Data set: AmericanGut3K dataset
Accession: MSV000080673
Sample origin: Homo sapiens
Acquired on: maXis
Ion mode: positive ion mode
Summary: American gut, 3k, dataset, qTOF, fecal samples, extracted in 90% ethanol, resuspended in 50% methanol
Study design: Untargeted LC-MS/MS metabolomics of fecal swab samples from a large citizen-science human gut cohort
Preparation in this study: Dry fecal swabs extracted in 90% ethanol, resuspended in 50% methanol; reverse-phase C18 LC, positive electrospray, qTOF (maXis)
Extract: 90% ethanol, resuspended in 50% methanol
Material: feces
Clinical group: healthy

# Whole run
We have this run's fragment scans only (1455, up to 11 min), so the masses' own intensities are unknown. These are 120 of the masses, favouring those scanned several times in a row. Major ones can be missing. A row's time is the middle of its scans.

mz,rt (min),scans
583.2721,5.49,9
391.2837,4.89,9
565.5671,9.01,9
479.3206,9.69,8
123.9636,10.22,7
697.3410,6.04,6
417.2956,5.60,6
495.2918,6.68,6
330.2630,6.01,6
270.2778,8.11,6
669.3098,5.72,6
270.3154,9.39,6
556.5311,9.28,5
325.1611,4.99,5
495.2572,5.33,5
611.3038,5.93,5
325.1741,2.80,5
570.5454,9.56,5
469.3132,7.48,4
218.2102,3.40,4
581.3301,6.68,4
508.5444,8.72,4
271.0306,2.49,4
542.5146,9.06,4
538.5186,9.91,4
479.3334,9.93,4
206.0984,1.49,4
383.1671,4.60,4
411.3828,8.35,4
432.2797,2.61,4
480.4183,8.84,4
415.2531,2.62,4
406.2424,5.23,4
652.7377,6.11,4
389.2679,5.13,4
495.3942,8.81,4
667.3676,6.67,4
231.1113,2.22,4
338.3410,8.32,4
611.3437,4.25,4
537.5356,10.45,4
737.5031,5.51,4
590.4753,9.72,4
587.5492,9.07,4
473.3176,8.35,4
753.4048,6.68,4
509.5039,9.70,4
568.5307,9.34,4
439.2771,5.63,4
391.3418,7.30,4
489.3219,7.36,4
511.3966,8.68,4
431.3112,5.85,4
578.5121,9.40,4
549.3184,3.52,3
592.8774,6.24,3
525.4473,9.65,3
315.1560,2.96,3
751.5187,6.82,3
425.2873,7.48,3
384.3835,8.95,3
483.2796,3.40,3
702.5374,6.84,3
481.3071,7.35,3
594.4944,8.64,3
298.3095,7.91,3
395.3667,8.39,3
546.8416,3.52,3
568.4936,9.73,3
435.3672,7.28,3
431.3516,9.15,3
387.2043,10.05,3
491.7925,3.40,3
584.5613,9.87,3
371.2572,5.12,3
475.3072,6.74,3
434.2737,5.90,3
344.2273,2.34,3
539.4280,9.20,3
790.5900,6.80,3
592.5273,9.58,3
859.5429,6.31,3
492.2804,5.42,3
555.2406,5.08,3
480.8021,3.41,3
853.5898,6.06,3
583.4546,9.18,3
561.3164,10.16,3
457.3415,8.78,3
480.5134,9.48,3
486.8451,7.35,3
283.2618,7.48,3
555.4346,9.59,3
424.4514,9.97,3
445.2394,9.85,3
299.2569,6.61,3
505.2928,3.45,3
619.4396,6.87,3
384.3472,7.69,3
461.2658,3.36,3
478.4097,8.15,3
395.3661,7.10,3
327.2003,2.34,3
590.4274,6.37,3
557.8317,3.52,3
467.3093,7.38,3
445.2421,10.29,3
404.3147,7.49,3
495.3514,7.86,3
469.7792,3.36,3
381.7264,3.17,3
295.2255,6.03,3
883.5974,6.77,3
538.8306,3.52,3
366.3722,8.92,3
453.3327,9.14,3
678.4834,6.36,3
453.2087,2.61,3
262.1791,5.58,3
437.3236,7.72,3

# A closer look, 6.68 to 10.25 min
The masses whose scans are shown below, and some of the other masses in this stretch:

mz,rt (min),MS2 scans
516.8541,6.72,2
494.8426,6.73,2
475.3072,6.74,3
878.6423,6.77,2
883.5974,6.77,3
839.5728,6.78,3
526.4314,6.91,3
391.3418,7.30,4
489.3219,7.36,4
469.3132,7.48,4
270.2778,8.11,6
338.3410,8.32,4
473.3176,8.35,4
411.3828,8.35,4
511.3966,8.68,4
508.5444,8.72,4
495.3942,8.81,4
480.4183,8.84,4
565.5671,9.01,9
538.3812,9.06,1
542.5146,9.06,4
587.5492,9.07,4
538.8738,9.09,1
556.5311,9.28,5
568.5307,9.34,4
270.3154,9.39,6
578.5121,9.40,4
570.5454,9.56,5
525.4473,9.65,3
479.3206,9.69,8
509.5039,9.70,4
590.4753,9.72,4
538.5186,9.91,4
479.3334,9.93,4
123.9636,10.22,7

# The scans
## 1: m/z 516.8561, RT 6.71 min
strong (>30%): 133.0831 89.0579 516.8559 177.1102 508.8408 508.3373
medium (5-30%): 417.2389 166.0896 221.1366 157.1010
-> By mass alone: 157.1010 C12H13+. No formula scored well. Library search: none.

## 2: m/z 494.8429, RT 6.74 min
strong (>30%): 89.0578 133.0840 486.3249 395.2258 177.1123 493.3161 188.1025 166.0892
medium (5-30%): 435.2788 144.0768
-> No formula scored well. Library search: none.

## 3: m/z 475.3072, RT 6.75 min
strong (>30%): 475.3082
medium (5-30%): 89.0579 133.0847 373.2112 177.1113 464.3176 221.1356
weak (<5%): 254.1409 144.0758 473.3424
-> By mass alone: 144.0758 C5H10N3O2+. No formula scored well. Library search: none.

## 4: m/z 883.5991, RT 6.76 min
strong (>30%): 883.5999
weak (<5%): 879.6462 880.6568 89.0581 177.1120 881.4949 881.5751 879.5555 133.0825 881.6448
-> Best ion formula, uncertain: C43H88NaO16+. Another ion of the same compound would help confirm this.

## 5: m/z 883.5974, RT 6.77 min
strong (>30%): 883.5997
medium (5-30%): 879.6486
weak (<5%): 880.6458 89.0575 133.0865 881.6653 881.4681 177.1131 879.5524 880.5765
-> Best ion formula, uncertain: C43H88NaO16+. Another ion of the same compound would help confirm this.

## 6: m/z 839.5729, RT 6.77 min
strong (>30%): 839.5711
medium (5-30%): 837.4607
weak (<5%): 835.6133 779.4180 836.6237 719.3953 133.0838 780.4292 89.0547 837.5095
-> Best ion formula, uncertain: C41H84NaO15+. Another ion of the same compound would help confirm this.

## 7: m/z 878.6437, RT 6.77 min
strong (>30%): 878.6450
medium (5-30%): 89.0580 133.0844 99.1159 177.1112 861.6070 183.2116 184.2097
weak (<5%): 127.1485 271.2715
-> Best ion formula, uncertain: C43H92NO16+. This scan alone may not settle the call.

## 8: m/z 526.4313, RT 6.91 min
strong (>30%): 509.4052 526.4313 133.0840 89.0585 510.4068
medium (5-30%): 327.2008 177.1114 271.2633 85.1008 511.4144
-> Likely formula C27H56O8 ([M+NH4]+, ion C27H60NO8+). Class: Organooxygen compounds.
Chance of each structure for C27H56O8 [M+NH4]+:
  CCCCCCCCCCCCCOCCOCCOCCOCCOCCOCCOCCO 0.23
  CC(C)CCCCCCCCCCOCCOCCOCCOCCOCCOCCOCCO 0.16
  none of these 0.61
Peak assignments:
  526.4313: C27H60NO8+ precursor
  509.4052: C27H57O8+ (NH3 lost)
  327.2008: C14H31O8+
  271.2633: C17H35O2+
  85.1008: C6H13+

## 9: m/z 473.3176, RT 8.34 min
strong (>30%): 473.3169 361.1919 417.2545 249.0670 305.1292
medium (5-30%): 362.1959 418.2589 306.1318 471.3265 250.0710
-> Likely formula C29H45O3P ([M+H]+, ion C29H46O3P+). Class: Benzene and substituted derivatives.
Chance of each structure for C29H45O3P [M+H]+:
  CC(C)(C)c1ccc(OP(C)(=O)Oc2ccc(C(C)(C)C)cc2C(C)(C)C)c(C(C)(C)C)c1 0.25
  bis(2,4-ditert-butylphenyl) methyl phosphite, COP(Oc1ccc(C(C)(C)C)cc1C(C)(C)C)Oc1ccc(C(C)(C)C)cc1C(C)(C)C 0.14
  Cc1cc(C(C)(C)C)c(OP(O)Oc2ccc(C(C)(C)C)cc2C(C)(C)C)c(C(C)(C)C)c1 0.11
  none of these 0.50
Peak assignments:
  473.3169: C29H46O3P+ precursor
  417.2545: C25H38O3P+ (C4H8 lost)
  361.1919: C21H30O3P+
  305.1292: C17H22O3P+
  249.0670: C13H14O3P+

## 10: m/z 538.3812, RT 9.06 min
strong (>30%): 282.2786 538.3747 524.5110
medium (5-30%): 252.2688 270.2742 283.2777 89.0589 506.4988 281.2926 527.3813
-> By mass alone: 89.0589 C4H9O2+. Often a marker: 89.0589 (polyethylene glycol unit); isomers are possible. No formula scored well. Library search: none.

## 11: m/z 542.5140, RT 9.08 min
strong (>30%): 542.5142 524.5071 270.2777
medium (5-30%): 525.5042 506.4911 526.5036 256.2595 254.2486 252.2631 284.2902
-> Composition C33H68NO4+; not identified further. This scan alone may not settle the call.

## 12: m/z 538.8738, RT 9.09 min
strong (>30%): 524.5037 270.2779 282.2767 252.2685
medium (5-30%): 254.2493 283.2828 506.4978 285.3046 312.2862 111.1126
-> No formula scored well. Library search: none.

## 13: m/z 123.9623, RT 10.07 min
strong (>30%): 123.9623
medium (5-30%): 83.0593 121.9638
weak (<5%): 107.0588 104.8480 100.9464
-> Reads as inorganic or metal-containing ion. This scan alone may not settle the call.

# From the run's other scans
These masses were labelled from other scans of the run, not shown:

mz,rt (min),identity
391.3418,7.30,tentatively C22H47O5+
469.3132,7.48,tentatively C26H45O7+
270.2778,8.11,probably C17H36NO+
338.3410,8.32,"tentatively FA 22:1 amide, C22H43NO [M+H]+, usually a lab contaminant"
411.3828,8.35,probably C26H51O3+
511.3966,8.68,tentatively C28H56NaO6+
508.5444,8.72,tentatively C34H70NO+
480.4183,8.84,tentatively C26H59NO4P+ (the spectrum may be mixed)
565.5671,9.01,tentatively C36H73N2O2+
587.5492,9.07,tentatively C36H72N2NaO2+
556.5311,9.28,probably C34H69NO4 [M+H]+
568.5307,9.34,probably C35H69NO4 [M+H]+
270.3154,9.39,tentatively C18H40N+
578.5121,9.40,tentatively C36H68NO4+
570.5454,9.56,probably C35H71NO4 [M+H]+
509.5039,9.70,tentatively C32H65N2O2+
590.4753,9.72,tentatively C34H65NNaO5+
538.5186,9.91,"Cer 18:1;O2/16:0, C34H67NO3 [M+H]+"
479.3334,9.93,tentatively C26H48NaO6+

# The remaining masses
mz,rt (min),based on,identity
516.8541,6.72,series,"probably a PEG-type polymer or detergent, in a series 44.026 Da apart in neutral mass"
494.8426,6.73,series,"probably a PEG-type polymer or detergent, in a series 44.026 Da apart in neutral mass"
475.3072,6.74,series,"probably a PEG-type polymer or detergent, in a series 44.026 Da apart in neutral mass"
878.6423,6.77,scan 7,"tentatively C43H92NO16+, in a PEG-type series, so probably a contaminant"
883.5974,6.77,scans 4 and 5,tentatively C43H88NaO16+
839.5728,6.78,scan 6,tentatively C41H84NaO15+
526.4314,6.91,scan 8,"probably C27H56O8 [M+NH4]+, in a PEG-type series, so probably a contaminant"
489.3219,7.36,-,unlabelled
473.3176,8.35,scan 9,probably C29H45O3P [M+H]+
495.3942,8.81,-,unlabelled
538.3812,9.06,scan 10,unlabelled
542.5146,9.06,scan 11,probably C33H68NO4+
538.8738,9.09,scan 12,unlabelled
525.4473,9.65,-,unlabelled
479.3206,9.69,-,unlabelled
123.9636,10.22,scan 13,probably an inorganic or metal-containing ion